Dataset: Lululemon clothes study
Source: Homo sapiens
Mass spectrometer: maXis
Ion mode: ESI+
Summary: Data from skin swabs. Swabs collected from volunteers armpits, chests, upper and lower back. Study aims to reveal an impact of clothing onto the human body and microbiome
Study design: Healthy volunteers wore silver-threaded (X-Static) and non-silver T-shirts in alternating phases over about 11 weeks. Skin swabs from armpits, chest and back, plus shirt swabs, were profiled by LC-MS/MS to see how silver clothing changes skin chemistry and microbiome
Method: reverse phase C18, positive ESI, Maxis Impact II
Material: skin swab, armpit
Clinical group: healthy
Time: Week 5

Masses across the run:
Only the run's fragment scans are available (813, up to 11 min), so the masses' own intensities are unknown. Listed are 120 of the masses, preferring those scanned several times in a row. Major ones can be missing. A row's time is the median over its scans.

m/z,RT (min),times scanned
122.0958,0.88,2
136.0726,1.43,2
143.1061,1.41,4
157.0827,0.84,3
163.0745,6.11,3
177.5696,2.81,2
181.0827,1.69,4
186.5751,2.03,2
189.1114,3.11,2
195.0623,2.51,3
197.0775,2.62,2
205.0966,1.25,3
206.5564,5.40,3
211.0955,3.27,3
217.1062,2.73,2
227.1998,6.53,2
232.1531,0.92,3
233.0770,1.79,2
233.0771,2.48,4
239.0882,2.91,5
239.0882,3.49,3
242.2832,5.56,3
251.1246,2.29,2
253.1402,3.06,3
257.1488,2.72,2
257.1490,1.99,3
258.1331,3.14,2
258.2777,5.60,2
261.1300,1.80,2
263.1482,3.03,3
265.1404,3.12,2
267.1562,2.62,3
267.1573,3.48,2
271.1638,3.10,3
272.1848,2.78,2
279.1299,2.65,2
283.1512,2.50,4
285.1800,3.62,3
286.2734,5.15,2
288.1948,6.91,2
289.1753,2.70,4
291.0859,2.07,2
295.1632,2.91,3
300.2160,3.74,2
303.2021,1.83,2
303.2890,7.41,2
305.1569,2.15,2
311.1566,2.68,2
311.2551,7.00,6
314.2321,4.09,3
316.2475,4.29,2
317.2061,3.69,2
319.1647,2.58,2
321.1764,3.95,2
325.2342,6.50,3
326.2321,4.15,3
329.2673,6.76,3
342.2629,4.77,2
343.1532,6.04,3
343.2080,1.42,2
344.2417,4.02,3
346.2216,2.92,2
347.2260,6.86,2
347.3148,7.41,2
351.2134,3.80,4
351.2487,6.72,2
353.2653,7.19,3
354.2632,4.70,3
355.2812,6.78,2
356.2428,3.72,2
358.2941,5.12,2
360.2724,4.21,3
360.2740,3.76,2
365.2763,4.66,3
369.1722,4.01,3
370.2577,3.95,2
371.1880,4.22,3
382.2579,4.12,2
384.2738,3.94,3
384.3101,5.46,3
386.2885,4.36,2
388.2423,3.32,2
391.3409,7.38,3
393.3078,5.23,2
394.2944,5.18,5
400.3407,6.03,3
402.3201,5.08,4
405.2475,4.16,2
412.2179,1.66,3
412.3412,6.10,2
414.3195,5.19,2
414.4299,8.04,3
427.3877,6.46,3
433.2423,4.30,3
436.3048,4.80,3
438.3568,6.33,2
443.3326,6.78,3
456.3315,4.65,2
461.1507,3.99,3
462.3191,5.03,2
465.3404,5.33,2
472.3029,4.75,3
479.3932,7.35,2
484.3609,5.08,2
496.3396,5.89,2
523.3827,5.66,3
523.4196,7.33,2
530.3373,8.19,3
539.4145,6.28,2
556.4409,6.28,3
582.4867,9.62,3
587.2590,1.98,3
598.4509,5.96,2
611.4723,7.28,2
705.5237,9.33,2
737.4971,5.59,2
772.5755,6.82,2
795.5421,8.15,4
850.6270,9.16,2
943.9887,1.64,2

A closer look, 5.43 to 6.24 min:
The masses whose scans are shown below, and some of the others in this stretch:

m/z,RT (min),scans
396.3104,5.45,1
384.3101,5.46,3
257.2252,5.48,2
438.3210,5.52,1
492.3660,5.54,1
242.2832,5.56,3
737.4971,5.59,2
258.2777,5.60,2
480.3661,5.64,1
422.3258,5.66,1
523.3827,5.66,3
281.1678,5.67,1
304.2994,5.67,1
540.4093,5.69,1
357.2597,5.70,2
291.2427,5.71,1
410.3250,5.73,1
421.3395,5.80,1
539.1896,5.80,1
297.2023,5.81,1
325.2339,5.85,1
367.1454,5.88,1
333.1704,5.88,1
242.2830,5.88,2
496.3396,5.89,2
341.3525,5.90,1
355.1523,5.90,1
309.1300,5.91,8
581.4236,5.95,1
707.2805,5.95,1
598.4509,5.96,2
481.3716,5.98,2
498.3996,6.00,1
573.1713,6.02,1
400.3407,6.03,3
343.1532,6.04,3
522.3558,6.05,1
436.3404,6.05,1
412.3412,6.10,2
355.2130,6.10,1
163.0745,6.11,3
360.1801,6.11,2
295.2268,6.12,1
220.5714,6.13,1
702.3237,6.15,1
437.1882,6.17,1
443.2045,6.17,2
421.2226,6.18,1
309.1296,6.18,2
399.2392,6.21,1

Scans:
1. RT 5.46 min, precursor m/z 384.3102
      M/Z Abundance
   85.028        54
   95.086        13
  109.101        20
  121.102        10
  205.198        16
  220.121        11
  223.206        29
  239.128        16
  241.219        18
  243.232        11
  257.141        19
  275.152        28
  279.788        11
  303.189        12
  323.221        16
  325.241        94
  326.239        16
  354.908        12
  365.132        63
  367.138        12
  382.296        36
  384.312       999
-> Level 3: CAR 15:1 | C22H41NO4 | [M+H]+.
Peak assignments: 85.028 C4H5O2+; 95.086 C7H11+; 109.101 C8H13+; 121.102 C9H13+; 223.206 C15H27O+; 241.219 C15H29O2+; 243.232 C15H31O2+; 325.241 C19H33O4+; 384.312 precursor

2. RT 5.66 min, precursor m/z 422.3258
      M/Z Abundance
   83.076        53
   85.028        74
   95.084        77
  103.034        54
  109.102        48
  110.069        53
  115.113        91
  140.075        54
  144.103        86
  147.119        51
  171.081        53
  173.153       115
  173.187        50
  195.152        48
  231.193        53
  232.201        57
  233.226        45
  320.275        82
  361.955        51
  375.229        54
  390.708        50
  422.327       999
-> acylcarnitine; CAR 18:3; C25H43NO4; [M+H]+.
Peak assignments: 85.028 C4H5O2+; 95.084 C7H11+; 109.102 C8H13+; 115.113 C7H15O+; 144.103 C7H14NO2+; 171.081 C12H11O+; 173.153 C10H21O2+; 231.193 C13H27O3+; 233.226 C17H29+; 422.327 precursor

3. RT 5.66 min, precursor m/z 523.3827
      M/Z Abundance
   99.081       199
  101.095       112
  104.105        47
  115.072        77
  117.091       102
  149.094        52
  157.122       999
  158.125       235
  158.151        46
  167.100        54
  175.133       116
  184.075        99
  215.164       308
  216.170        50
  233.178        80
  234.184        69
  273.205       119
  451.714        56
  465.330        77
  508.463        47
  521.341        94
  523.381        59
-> Likely formula C27H54O9 ([M+H]+, ion C27H55O9+). Class: Organooxygen compounds.
Possible structures for C27H54O9 [M+H]+ (probability): C=CCOCC(C)OCC(C)OCC(C)OCC(C)OCC(C)OCC(C)OCC(C)OCC(C)O (in silico) (14%); C=CCOC(C)COC(C)COC(C)COC(C)COC(C)COC(C)COC(C)COC(C)CO (in silico) (4%); something else (82%)
Peak assignments: 99.081 C6H11O+; 101.095 C6H13O+; 117.091 C6H13O2+; 149.094 C10H13O+; 157.122 C9H17O2+; 175.133 C9H19O3+; 215.164 C12H23O3+; 233.178 C12H25O4+; 273.205 C15H29O4+; 523.381 precursor

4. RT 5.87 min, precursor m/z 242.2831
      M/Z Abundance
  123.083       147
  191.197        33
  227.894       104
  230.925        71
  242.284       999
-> Best ion formula, uncertain: C16H36N+.

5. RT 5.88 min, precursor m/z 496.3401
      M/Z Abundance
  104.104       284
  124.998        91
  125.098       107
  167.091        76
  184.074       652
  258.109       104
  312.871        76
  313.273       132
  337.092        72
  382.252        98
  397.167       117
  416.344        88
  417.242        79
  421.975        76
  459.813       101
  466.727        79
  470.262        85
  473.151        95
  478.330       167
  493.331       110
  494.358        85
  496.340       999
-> Ion formula C24H51NO7P+; adduct and structure open.

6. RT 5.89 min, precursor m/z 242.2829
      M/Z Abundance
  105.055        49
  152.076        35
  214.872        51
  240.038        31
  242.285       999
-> Best ion formula, uncertain: C16H36N+.

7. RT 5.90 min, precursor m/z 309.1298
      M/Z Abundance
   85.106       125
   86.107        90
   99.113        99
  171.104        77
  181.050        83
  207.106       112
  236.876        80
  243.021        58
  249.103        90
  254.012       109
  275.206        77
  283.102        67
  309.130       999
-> Best ion formula, uncertain: C14H22NaO6+. This ion alone may not settle the call.

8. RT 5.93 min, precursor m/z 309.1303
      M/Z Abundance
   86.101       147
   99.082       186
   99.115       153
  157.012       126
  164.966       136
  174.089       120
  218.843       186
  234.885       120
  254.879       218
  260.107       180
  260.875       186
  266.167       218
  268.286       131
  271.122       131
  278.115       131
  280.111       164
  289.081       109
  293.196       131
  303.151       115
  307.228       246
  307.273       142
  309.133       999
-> Ion formula C14H22NaO6+; adduct and structure open. This ion alone may not settle the call. Much of the strong signal is not assigned to this ion.

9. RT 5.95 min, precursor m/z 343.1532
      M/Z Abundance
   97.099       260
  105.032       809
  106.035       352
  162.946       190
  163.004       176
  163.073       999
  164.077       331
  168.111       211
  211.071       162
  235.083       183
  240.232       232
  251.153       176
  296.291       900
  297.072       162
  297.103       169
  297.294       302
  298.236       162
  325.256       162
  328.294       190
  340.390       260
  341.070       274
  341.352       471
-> Best ion formula, uncertain: C20H23O5+. Much of the strong signal is not assigned to this ion.

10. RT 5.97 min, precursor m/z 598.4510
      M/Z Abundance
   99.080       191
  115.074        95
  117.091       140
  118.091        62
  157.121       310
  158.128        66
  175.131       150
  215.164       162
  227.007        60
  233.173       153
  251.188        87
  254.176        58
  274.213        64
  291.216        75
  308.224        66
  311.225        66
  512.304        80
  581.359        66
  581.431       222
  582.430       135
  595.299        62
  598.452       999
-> Ion formula C30H64NO10+; adduct and structure open. This ion alone may not settle the call.
Peak assignments: 99.080 C6H11O+; 115.074 C6H11O2+; 117.091 C6H13O2+; 157.121 C9H17O2+; 175.131 C9H19O3+; 215.164 C12H23O3+; 233.173 C12H25O4+; 254.176 C14H24NO3+; 291.216 C15H31O5+; 308.224 C18H30NO3+; 581.431 C30H61O10+; 598.452 precursor

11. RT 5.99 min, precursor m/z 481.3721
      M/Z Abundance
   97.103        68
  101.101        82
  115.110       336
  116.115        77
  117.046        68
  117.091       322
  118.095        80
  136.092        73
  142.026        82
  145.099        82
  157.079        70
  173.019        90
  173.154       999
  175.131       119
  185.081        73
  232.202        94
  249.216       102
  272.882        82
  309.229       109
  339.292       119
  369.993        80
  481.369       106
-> Likely formula C25H52O8 ([M+H]+, ion C25H53O8+). Class: Organooxygen compounds. A better scan would help confirm this.
Possible structures for C25H52O8 [M+H]+ (probability): CCCCOCC(C)OCC(C)OCC(C)OCC(C)OCC(C)OCC(C)OCC(C)O (14%); CC(C)COC(C)COC(C)COC(C)COC(C)COC(C)COC(C)COC(C)CO (13%); CCCCOC(C)COC(C)COC(C)COC(C)COC(C)COC(C)COC(C)CO (5%); CCC(C)OCC(C)OCC(C)OCC(C)OCC(C)OCC(C)OCC(C)OCC(C)O (4%); something else (64%)
Peak assignments: 115.110 C7H15O+; 117.091 C6H13O2+; 173.154 C10H21O2+; 175.131 C9H19O3+; 185.081 C9H13O4+; 309.229 C15H33O6+; 481.369 precursor

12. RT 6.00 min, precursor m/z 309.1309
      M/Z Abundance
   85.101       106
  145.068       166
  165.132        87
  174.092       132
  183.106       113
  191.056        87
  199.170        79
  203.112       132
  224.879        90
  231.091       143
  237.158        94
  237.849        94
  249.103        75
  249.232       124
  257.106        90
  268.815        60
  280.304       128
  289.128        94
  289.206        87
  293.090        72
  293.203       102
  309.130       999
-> Best ion formula, uncertain: C14H22NaO6+. This ion alone may not settle the call.

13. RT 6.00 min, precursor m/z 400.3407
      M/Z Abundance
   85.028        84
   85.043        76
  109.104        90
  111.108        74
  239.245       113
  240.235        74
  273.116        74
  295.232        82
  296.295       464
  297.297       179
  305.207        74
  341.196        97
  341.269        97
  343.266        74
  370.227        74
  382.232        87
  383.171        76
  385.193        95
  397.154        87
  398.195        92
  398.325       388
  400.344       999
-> Best ion formula, uncertain: C23H46NO4+.

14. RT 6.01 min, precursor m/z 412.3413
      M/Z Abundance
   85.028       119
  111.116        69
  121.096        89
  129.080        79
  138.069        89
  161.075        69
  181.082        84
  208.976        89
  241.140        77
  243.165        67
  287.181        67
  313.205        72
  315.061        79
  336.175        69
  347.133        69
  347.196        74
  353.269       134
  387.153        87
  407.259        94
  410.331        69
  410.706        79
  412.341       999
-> Best ion formula, uncertain: C24H46NO4+. A better scan would help confirm this.

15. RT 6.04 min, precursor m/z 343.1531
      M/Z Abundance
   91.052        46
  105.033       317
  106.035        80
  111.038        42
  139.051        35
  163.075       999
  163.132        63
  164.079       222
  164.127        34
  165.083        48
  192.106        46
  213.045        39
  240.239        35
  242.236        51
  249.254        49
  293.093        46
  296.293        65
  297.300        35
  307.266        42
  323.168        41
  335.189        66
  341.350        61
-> [M+H]+ of C20H22O5; best candidate, uncertain: Di(propylene glycol) dibenzoate, CC(COCC(C)OC(=O)c1ccccc1)OC(=O)c1ccccc1. A better scan would help confirm this.
Possible structures for C20H22O5 [M+H]+ (probability): Di(propylene glycol) dibenzoate, CC(COCC(C)OC(=O)c1ccccc1)OC(=O)c1ccccc1 (50%); 2-(2-benzoyloxypropoxy)propyl benzoate, CC(COC(=O)c1ccccc1)OCC(C)OC(=O)c1ccccc1 (8%); 3-(3-benzoyloxypropoxy)propyl benzoate, O=C(OCCCOCCCOC(=O)c1ccccc1)c1ccccc1 (6%); 3-(2-benzoyloxypropoxy)propyl benzoate, CC(COCCCOC(=O)c1ccccc1)OC(=O)c1ccccc1 (3%); something else (33%)
Peak assignments: 105.033 C7H5O+; 163.075 C10H11O2+

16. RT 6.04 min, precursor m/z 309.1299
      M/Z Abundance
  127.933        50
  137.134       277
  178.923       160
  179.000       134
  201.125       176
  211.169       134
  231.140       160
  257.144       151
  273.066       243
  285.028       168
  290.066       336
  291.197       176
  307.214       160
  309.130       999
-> Best ion formula, uncertain: C14H22NaO6+. This ion alone may not settle the call.

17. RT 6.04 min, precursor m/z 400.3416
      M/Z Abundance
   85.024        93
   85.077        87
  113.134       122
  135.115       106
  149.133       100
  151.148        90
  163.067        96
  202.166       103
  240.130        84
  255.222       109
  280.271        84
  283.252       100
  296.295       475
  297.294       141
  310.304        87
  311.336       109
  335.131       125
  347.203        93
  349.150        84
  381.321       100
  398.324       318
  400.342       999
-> Best ion formula, uncertain: C23H46NO4+.

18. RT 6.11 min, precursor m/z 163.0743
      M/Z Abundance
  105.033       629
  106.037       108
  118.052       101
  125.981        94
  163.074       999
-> Best ion formula, uncertain: C10H11O2+.
Peak assignments: 105.033 C7H5O+; 163.074 precursor

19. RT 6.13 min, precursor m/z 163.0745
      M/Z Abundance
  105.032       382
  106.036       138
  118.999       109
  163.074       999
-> Ion formula C10H11O2+; adduct and structure open. A better scan would help confirm this.
Possible structures for C10H10O2 [M+H]+ (probability): Benzoylacetone, CC(=O)CC(=O)c1ccccc1 (37%); Allyl benzoate, C=CCOC(=O)c1ccccc1 (16%); something else (47%)
Peak assignments: 105.032 C7H5O+; 163.074 precursor

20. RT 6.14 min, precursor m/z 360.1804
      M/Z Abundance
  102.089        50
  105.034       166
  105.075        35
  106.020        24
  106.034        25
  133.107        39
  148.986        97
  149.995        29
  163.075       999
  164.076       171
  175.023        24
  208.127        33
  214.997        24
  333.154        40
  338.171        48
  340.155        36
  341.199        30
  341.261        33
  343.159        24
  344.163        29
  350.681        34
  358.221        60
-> Appears at about the same time as scan 15, and the two masses fit one molecule, C20H22O5, as [M+H]+ there and [M+NH4]+ here. That would make the ion C20H26NO5+.
Peak assignments: 105.034 C7H5O+; 163.075 C10H11O2+

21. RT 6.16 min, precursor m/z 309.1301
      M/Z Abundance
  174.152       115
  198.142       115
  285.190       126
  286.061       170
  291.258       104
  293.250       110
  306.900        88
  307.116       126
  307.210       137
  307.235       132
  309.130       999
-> Ion formula C14H22NaO6+; adduct and structure open. This ion alone may not settle the call.

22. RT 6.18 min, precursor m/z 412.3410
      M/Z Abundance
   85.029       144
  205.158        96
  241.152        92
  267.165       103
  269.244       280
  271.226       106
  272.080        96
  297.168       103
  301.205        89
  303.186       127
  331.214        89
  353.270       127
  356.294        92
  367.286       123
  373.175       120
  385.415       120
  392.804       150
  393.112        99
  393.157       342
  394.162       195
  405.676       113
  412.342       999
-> acylcarnitine; CAR 17:1; C24H45NO4; [M+H]+.
Peak assignments: 85.029 C4H5O2+; 205.158 C14H21O+; 271.226 C16H31O3+; 353.270 C21H37O4+; 367.286 C22H39O4+; 412.342 precursor

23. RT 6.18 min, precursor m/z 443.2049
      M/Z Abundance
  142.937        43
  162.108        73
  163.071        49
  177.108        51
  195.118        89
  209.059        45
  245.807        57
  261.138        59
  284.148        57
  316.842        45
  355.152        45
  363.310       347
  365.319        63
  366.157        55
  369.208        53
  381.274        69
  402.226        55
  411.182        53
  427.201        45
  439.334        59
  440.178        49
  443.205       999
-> Mass differences fit CH4O to 411.182, C2H2O3 to 369.208. No confident formula. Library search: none.

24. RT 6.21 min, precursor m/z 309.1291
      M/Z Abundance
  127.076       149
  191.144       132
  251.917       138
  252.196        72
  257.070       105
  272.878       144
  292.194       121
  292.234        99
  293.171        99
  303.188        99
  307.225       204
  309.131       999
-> Ion formula C14H22NaO6+; adduct and structure open. This ion alone may not settle the call.

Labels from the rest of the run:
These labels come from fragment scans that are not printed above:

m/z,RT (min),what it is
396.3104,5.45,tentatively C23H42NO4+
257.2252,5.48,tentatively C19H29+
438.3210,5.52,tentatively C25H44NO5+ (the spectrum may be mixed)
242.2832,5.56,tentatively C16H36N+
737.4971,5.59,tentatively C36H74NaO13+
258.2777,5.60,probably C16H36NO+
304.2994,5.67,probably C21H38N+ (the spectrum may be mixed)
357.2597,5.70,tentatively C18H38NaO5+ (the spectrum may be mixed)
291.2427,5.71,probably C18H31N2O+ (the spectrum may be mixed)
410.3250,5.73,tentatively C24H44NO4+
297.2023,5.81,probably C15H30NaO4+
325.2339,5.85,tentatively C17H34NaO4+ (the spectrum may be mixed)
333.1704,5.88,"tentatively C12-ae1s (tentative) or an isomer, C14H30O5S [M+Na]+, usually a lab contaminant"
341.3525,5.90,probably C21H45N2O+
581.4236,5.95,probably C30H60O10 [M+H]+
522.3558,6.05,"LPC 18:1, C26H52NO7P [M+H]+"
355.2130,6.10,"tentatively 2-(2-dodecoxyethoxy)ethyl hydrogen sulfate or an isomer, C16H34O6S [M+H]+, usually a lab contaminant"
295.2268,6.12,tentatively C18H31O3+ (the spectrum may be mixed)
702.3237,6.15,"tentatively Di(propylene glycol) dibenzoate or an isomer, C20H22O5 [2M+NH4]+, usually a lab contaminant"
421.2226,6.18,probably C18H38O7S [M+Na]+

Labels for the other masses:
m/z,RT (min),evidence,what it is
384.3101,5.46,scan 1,"CAR 15:1, C22H41NO4 [M+H]+"
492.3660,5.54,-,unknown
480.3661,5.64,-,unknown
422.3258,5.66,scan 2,"CAR 18:3, C25H43NO4 [M+H]+"
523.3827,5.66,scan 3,probably C27H54O9 [M+H]+
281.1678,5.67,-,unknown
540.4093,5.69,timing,probably [M+NH4]+ of the molecule that gives 523.3827 (C27H54O9)
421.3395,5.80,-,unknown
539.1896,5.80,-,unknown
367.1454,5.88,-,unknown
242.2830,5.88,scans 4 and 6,tentatively C16H36N+
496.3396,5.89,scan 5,probably C24H51NO7P+
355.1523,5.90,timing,"probably [M+2Na-H]+ of the molecule that gives 333.1704 (tentatively C12-ae1s (tentative) or an isomer), usually a lab contaminant"
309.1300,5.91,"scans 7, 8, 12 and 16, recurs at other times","tentatively C14H22NaO6+ (perhaps background, or a peak's tail)"
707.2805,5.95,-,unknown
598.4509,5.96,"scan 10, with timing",probably [M+NH4]+ of the molecule that gives 581.4236 (C30H60O10)
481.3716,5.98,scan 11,probably C25H52O8 [M+H]+
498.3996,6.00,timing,probably [M+NH4]+ of the molecule that gives 481.3716 (C25H52O8)
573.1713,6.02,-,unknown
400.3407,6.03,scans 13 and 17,tentatively C23H46NO4+
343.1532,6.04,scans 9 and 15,"tentatively Di(propylene glycol) dibenzoate, C20H22O5 [M+H]+, usually a lab contaminant"
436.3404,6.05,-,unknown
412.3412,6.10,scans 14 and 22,"CAR 17:1, C24H45NO4 [M+H]+"
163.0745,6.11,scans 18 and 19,tentatively C10H11O2+
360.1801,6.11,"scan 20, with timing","probably [M+NH4]+ of the molecule that gives 343.1532 (tentatively Di(propylene glycol) dibenzoate), usually a lab contaminant"
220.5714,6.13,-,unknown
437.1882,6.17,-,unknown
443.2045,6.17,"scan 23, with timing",probably [M+2Na-H]+ of the molecule that gives 421.2226 (C18H38O7S)
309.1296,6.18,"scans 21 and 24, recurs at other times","probably C14H22NaO6+ (perhaps background, or a peak's tail)"
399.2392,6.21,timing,probably [M+H]+ of the molecule that gives 421.2226 (C18H38O7S)

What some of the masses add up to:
- At 5.66 min, 2 masses probably come from one molecule, C27H54O9: 523.3827 [M+H]+ and 540.4093 [M+NH4]+.
- At 5.88 min, 2 masses probably come from one molecule, tentatively C12-ae1s (tentative) or an isomer (C14H30O5S), usually a lab contaminant: 333.1704 [M+Na]+ and 355.1523 [M+2Na-H]+.
- At 5.95 min, 2 masses probably come from one molecule, C30H60O10: 581.4236 [M+H]+ and 598.4509 [M+NH4]+.
- At 5.98 min, 2 masses probably come from one molecule, C25H52O8: 481.3716 [M+H]+ and 498.3996 [M+NH4]+.
- At 6.04 min, 2 masses probably come from one molecule, tentatively Di(propylene glycol) dibenzoate (C20H22O5), usually a lab contaminant: 343.1532 [M+H]+ and 360.1801 [M+NH4]+.
- At 6.18 min, 3 masses probably come from one molecule, C18H38O7S: 421.2226 [M+Na]+, 399.2392 [M+H]+ and 443.2045 [M+2Na-H]+.